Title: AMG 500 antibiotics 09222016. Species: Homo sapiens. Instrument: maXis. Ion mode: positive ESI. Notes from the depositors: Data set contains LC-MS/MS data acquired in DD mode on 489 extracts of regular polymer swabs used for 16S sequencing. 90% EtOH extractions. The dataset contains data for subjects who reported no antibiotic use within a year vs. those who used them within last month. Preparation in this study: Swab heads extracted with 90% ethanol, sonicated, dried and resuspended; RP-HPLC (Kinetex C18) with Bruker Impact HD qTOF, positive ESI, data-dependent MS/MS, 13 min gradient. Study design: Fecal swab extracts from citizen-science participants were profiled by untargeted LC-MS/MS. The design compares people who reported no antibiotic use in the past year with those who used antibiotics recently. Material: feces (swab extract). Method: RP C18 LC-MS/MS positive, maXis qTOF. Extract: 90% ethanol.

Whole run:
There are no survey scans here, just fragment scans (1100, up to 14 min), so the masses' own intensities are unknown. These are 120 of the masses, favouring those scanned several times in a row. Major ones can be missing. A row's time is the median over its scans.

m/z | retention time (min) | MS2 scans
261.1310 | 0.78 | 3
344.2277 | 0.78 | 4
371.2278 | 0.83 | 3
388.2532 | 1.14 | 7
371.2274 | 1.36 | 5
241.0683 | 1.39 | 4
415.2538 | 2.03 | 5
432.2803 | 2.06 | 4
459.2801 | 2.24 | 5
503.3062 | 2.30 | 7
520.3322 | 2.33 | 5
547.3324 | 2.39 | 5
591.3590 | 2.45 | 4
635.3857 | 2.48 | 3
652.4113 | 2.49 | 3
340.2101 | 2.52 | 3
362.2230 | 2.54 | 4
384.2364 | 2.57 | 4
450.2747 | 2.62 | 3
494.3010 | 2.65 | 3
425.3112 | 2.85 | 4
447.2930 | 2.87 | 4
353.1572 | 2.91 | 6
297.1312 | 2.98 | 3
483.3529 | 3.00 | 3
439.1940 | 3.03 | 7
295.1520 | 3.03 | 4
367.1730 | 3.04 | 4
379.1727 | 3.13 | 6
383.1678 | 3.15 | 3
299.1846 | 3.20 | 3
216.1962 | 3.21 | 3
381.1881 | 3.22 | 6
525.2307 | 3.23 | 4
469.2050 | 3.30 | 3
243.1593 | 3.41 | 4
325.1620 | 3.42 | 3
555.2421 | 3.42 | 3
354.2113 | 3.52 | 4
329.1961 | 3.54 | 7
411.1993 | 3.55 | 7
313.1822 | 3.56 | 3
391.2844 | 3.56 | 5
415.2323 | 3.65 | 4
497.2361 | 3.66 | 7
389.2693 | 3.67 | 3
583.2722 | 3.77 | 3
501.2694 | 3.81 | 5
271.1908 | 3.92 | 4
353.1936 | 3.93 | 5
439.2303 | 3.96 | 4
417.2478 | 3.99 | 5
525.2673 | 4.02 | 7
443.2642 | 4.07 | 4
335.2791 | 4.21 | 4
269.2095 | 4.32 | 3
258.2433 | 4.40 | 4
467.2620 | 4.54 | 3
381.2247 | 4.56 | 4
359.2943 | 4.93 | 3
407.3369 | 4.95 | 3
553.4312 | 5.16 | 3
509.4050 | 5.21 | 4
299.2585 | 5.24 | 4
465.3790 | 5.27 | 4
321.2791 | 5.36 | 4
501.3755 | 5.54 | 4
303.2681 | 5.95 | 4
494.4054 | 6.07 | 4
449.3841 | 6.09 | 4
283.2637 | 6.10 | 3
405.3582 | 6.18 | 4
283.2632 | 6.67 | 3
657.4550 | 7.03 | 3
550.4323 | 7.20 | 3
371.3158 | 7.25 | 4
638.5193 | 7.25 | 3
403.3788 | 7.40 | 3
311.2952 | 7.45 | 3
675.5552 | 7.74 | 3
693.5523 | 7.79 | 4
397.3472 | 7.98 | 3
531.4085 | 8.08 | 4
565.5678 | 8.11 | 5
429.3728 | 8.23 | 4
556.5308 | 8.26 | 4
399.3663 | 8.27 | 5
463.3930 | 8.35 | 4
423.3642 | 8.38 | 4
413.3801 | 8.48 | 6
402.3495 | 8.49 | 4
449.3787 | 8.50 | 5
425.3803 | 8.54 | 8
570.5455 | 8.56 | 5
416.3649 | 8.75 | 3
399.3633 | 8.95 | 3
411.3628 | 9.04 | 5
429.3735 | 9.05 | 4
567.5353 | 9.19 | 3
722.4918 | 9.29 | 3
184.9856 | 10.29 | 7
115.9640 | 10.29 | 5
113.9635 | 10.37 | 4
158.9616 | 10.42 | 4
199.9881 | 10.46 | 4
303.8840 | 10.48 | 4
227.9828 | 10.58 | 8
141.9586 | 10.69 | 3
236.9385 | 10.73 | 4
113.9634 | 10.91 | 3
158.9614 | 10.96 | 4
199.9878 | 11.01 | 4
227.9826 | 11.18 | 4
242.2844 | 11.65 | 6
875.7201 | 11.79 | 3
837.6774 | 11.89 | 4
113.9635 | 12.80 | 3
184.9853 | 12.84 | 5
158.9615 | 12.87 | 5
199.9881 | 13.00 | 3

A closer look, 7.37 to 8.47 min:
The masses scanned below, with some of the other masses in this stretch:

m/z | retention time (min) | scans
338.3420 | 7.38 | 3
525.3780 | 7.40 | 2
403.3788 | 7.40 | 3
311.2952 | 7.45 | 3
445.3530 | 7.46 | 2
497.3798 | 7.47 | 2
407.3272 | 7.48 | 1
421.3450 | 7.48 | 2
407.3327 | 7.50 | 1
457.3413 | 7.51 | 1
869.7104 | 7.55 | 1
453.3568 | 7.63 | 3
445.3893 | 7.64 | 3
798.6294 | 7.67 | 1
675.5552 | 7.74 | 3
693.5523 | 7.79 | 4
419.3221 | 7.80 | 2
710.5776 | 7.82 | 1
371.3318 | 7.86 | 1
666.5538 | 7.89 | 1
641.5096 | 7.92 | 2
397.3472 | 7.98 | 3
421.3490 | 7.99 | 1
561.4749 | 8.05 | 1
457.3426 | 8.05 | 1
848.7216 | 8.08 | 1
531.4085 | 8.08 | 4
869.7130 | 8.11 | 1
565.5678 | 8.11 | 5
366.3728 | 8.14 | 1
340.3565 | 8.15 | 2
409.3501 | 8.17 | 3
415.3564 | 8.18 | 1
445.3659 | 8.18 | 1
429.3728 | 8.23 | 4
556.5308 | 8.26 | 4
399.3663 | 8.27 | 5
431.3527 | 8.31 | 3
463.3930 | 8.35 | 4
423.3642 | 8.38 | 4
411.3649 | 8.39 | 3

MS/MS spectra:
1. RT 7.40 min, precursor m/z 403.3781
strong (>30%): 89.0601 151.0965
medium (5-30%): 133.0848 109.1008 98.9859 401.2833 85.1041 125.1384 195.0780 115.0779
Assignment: Likely formula C24H50O4 ([M+H]+, ion C24H51O4+). Confidence 0.94.
Structure candidates for C24H50O4 [M+H]+, most likely first: 2-[2-(2-octadecoxyethoxy)ethoxy]ethanol, CCCCCCCCCCCCCCCCCCOCCOCCOCCO: 0.43; 1-[2-[2-(2-nonoxyethoxy)ethoxy]ethoxy]nonane, CCCCCCCCCOCCOCCOCCOCCCCCCCCC: 0.03; other: 0.54
Peaks: m/z 109.1008 C8H13+; m/z 151.0965 C6H15O4+

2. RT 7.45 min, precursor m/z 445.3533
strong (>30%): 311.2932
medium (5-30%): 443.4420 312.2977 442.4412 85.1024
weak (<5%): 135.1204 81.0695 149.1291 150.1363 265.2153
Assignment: Tentative composition C25H49O6+. Confidence 0.56.
Peaks: m/z 81.0695 C6H9+; m/z 311.2932 C20H39O2+

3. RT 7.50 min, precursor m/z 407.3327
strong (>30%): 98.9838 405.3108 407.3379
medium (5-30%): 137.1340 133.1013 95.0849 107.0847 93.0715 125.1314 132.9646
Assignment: By mass alone: 133.1013 C10H13+, 125.1314 C9H17+, 107.0847 C8H11+, 95.0849 C7H11+.

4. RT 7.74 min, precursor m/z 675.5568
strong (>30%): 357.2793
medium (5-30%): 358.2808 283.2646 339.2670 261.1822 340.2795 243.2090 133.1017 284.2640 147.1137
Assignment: Likely formula C42H74O6 ([M+H]+, ion C42H75O6+). Confidence 0.85.
Structure candidates for C42H74O6 [M+H]+, most likely first: CCCCCCC(O)CCCCCCCCCCC(=O)OC1CCC2(C)C(CCC3C2CC(O)C2(C)C(C(C)CCC(=O)O)CCC32)C1 (in silico): 0.08; CCCCCCC(O)CCCCCCCCCCC(=O)OC1CCC2(C)C(C1)CC(O)C1C2CCC2(C)C(C(C)CCC(=O)O)CCC12 (in silico): 0.06; other: 0.86
Peaks: m/z 133.1017 C10H13+; m/z 243.2090 C18H27+; m/z 283.2646 C18H35O2+; m/z 339.2670 C24H35O+; m/z 357.2793 C24H37O2+

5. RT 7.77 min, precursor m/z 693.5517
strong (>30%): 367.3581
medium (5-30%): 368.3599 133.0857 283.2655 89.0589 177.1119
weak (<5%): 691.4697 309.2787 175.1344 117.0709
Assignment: [M+H]+ of C38H76O10; a weak lead is CCCCCCCCCCCCCCCCCCCCCC(=O)OCCOCCOCCOCCOCCOCCOCCOCCO or something close to it. Confidence 0.63.
Peaks: m/z 367.3581 C24H47O2+

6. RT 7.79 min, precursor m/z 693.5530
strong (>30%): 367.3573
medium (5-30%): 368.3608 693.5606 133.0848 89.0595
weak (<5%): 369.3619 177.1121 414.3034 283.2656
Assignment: [M+H]+ of C38H76O10; a weak lead is CCCCCCCCCCCCCCCCCCCCCC(=O)OCCOCCOCCOCCOCCOCCOCCOCCO or something close to it. Confidence 0.65.
Peaks: m/z 367.3573 C24H47O2+

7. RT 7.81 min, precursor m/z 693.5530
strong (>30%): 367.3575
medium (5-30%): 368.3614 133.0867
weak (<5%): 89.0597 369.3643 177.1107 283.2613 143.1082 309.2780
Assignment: [M+H]+ of C38H76O10; a weak lead is CCCCCCCCCCCCCCCCCCCCCC(=O)OCCOCCOCCOCCOCCOCCOCCOCCO or something close to it. Confidence 0.65.
Peaks: m/z 367.3575 C24H47O2+

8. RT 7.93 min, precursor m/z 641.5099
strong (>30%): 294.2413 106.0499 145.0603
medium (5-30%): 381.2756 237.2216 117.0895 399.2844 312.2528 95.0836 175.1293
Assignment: Likely formula C36H68N2O7 ([M+H]+, ion C36H69N2O7+). Confidence 0.99.
Structure candidates for C36H68N2O7 [M+H]+, most likely first: NAGlySer 15:0/16:0, CCCCCCCCCCCCCCC(=O)OC(CCCCCCCC)CCCCCCC(=O)NCC(=O)NC(CO)C(=O)O: 0.16; CC(C)CCCCCCCCCCCC(=O)OC(CCCCCCCCCCC(C)C)CC(=O)NCC(=O)NC(CO)C(=O)O: 0.12; Topostin D (D640), CCCCCCCCCCCCCC(CC(=O)NCC(=O)NC(CO)C(=O)O)OC(=O)CCCCCCCCCCCC(C)C: 0.08; other: 0.64
Peaks: m/z 106.0499 C3H8NO3+; m/z 145.0603 C5H9N2O3+; m/z 237.2216 C16H29O+; m/z 294.2413 C18H32NO2+; m/z 312.2528 C18H34NO3+; m/z 381.2756 C21H37N2O4+; m/z 399.2844 C21H39N2O5+

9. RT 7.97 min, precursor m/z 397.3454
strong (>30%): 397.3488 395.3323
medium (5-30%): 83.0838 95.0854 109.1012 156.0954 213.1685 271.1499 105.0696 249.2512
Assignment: Tentative composition C28H45O+. A better scan would help confirm this.

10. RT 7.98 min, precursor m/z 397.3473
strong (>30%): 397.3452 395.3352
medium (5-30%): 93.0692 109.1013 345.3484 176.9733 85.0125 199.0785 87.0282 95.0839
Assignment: Tentative composition C28H45O+.

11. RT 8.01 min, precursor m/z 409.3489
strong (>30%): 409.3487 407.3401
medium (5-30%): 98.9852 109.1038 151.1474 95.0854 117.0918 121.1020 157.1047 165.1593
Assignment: By mass alone: 151.1474 C11H19+, 121.1020 C9H13+, 117.0918 C6H13O2+, 95.0854 C7H11+.

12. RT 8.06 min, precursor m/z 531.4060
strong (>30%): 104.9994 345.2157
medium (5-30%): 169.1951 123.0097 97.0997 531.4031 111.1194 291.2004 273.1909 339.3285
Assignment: Likely formula C30H58O5S ([M+H]+, ion C30H59O5S+). A better scan would help confirm this. Confidence 0.78.
Structure candidates for C30H58O5S [M+H]+, most likely first: Didodecyl 3,3'-sulphinylbispropionate, CCCCCCCCCCCCOC(=O)CC[S+]([O-])CCC(=O)OCCCCCCCCCCCC: 0.17; CCCCCCCCCCCCOC(=O)CCSCCC(=O)OCCCCCCC(O)CCCCC: 0.13; other: 0.70
Peaks: m/z 104.9994 C3H5O2S+; m/z 169.1951 C12H25+; m/z 291.2004 C15H31O3S+; m/z 531.4031 C30H59O5S+ (precursor)

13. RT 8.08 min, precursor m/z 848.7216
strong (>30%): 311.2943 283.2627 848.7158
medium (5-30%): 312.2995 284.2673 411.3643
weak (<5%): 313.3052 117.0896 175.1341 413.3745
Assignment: [M+NH4]+ of C48H94O10; a weak lead is CCCCCCCCCCCCCCCCCC(=O)OCCOCCOCCOCCOCCOCCOCCOC(=O)CCCCCCCCCCCCCCC or something close to it. Confidence 0.53.
Structure candidates for C48H94O10 [M+NH4]+, most likely first: CCCCCCCCCCCCCCCCCC(=O)OCCOCCOCCOCCOCCOCCOCCOC(=O)CCCCCCCCCCCCCCC: 0.45; other: 0.55
Peaks: m/z 283.2627 C18H35O2+; m/z 311.2943 C20H39O2+; m/z 411.3643 C29H47O+; m/z 848.7158 C48H98NO10+ (precursor)

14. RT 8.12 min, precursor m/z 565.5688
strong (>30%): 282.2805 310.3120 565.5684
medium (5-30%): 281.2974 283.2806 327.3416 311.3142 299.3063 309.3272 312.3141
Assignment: Likely N-[2-(hexadecanoylamino)ethyl]octadecanamide, CCCCCCCCCCCCCCCCCC(=O)NCCNC(=O)CCCCCCCCCCCCCCC or a close isomer (C36H72N2O2, [M+H]+). Confidence 0.71.
Peaks: m/z 282.2805 C18H36NO+; m/z 299.3063 C18H39N2O+; m/z 309.3272 C20H41N2+; m/z 310.3120 C20H40NO+; m/z 565.5684 C36H73N2O2+ (precursor)

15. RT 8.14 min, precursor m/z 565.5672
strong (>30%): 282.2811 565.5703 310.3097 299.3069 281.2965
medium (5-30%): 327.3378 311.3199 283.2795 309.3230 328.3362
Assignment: Ion formula C36H73N2O2+; adduct and structure open. Confidence 1.00.
Peaks: m/z 281.2965 C18H37N2+; m/z 299.3069 C18H39N2O+; m/z 310.3097 C20H40NO+; m/z 327.3378 C20H43N2O+; m/z 565.5703 C36H73N2O2+ (precursor)

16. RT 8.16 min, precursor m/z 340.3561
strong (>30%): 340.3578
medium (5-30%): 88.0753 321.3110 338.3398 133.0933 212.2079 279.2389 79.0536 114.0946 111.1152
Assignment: Ion formula C22H46NO+; adduct and structure open. A better scan would help confirm this.

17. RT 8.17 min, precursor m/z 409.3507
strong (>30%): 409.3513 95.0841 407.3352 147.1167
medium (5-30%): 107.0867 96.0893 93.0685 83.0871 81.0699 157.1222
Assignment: By mass alone: 147.1167 C11H15+, 81.0699 C6H9+.

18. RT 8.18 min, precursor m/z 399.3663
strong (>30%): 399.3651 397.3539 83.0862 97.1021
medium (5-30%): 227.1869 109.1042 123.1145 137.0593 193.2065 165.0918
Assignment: By mass alone: 165.0918 C10H13O2+, 97.1021 C7H13+, 83.0862 C6H11+.

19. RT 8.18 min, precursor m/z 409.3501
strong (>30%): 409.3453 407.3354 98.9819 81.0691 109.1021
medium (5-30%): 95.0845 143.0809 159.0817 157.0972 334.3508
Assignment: By mass alone: 143.0809 C6H11N2O2+, 109.1021 C8H13+, 81.0691 C6H9+.

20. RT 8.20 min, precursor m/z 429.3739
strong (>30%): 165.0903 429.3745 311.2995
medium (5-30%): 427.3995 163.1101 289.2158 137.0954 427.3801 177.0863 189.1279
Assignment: Tentative composition C29H49O2+. Confidence 0.73.
Peaks: m/z 137.0954 C9H13O+; m/z 165.0903 C10H13O2+; m/z 189.1279 C13H17O+; m/z 289.2158 C19H29O2+; m/z 429.3745 C29H49O2+ (precursor)

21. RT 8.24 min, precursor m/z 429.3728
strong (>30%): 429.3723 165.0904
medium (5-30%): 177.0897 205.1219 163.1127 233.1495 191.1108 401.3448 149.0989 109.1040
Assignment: Ion formula C29H49O2+; adduct and structure open.

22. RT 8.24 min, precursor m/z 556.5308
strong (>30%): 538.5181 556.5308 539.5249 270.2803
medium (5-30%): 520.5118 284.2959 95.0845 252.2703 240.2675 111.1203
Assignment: Likely formula C34H69NO4 ([M+H]+, ion C34H70NO4+). Confidence 0.99. Likely class: Sphingolipids.
Peaks: m/z 95.0845 C7H11+; m/z 240.2675 C16H34N+; m/z 270.2803 C17H36NO+; m/z 284.2959 C18H38NO+; m/z 520.5118 C34H66NO2+ (loss of 2 H2O); m/z 538.5181 C34H68NO3+ (loss of H2O); m/z 556.5308 C34H70NO4+ (precursor)

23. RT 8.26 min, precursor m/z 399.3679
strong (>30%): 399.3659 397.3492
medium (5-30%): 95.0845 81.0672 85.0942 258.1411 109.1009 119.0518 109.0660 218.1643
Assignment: By mass alone: 109.1009 C8H13+.

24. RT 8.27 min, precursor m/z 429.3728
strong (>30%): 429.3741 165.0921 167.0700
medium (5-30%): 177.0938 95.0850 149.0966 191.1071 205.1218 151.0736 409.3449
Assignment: Ion formula C29H49O2+; adduct and structure open.

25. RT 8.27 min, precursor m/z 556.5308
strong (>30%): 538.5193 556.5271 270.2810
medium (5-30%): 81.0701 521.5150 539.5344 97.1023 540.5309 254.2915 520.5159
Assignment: Likely formula C34H69NO4 ([M+H]+, ion C34H70NO4+). Confidence 0.89. Likely class: Sphingolipids.
Peaks: m/z 81.0701 C6H9+; m/z 538.5193 C34H68NO3+ (loss of H2O); m/z 556.5271 C34H70NO4+ (precursor)

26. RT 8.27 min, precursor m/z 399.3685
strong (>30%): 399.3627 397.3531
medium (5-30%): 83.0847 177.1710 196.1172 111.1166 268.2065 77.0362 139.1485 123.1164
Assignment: By mass alone: 139.1485 C10H19+, 123.1164 C9H15+, 111.1166 C8H15+, 83.0847 C6H11+.

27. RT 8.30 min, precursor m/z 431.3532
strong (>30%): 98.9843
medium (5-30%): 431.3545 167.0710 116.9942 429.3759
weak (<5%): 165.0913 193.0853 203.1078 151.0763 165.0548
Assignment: Tentative composition C28H47O3+. A better scan would help confirm this. Much of the strong signal is not assigned to this ion.

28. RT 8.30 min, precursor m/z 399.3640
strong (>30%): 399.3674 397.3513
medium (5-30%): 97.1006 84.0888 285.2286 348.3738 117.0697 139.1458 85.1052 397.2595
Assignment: By mass alone: 117.0697 C9H9+, 97.1006 C7H13+.

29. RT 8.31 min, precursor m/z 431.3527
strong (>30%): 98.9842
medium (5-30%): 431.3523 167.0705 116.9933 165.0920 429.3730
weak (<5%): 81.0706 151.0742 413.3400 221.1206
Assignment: Tentative composition C28H47O3+. A better scan would help confirm this. Much of the strong signal is not assigned to this ion.

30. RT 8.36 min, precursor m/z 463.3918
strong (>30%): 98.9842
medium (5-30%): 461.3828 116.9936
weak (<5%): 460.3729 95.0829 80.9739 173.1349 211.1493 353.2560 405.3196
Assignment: Tentative composition C26H56O4P+. A better scan would help confirm this. Confidence 0.66.
Peaks: m/z 98.9842 H4O4P+

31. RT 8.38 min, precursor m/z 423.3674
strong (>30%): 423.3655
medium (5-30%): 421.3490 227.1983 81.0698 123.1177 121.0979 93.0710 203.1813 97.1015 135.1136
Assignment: By mass alone: 123.1177 C9H15+, 97.1015 C7H13+, 81.0698 C6H9+.

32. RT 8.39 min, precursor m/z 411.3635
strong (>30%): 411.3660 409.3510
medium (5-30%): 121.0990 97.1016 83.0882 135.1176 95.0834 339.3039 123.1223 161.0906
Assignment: By mass alone: 135.1176 C10H15+, 97.1016 C7H13+.

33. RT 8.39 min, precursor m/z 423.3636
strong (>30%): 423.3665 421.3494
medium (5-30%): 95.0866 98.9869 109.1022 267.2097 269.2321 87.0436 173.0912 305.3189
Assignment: By mass alone: 87.0436 C4H7O2+.

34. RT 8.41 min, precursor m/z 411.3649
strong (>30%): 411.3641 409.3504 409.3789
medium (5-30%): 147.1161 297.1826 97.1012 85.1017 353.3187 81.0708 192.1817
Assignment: By mass alone: 147.1161 C11H15+, 97.1012 C7H13+, 85.1017 C6H13+, 81.0708 C6H9+.

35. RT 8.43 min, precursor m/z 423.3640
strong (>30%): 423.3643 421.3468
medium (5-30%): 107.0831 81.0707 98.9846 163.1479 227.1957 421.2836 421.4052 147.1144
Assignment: By mass alone: 163.1479 C12H19+, 81.0707 C6H9+.

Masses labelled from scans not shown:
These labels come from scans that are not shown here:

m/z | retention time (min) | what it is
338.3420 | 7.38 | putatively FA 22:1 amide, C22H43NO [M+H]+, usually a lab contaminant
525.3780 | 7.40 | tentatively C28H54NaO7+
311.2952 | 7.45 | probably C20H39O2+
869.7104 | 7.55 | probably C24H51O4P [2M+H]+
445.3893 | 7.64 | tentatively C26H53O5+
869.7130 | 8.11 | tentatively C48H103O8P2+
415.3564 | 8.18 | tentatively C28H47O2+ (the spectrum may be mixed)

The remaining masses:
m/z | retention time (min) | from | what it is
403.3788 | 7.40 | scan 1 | probably C24H50O4 [M+H]+
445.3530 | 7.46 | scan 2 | tentatively C25H49O6+
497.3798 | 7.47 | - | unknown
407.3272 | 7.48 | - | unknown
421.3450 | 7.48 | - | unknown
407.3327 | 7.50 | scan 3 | unknown
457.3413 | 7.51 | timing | probably [M+Na]+ of the molecule that gives 869.7104 (C24H51O4P)
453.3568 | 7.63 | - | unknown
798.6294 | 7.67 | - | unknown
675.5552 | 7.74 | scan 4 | probably C42H74O6 [M+H]+
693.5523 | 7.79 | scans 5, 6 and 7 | tentatively CCCCCCCCCCCCCCCCCCCCCC(=O)OCCOCCOCCOCCOCCOCCOCCOCCO or an isomer, C38H76O10 [M+H]+, usually a lab contaminant
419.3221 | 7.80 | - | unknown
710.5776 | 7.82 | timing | probably [M+NH4]+ of the molecule that gives 693.5523 (C38H76O10), usually a lab contaminant
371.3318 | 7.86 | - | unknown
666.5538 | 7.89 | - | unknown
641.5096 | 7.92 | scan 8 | probably C36H68N2O7 [M+H]+
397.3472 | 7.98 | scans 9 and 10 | tentatively C28H45O+
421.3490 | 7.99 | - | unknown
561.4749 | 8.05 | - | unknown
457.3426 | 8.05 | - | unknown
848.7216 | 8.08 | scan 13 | tentatively CCCCCCCCCCCCCCCCCC(=O)OCCOCCOCCOCCOCCOCCOCCOC(=O)CCCCCCCCCCCCCCC or an isomer, C48H94O10 [M+NH4]+, usually a lab contaminant
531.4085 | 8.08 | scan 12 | probably C30H58O5S [M+H]+
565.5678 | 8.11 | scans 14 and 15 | likely N-[2-(hexadecanoylamino)ethyl]octadecanamide or an isomer, C36H72N2O2 [M+H]+, usually a lab contaminant
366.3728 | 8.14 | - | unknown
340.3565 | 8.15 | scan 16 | probably C22H46NO+
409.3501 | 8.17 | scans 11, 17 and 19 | unknown
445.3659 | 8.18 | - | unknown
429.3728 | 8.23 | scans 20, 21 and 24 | tentatively C29H49O2+
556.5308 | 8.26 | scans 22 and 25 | probably C34H69NO4 [M+H]+
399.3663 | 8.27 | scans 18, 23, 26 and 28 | unknown
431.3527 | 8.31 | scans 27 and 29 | tentatively C28H47O3+ (the spectrum may be mixed)
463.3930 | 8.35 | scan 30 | tentatively C26H56O4P+
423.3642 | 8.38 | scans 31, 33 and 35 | unknown
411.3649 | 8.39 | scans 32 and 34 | unknown

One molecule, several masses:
- At 7.55 min, 2 masses probably come from one molecule, C24H51O4P: 869.7104 [2M+H]+ and 457.3413 [M+Na]+.
- At 7.79 min, 2 masses probably come from one molecule, tentatively CCCCCCCCCCCCCCCCCCCCCC(=O)OCCOCCOCCOCCOCCOCCOCCOCCO or an isomer (C38H76O10), usually a lab contaminant: 693.5523 [M+H]+ and 710.5776 [M+NH4]+.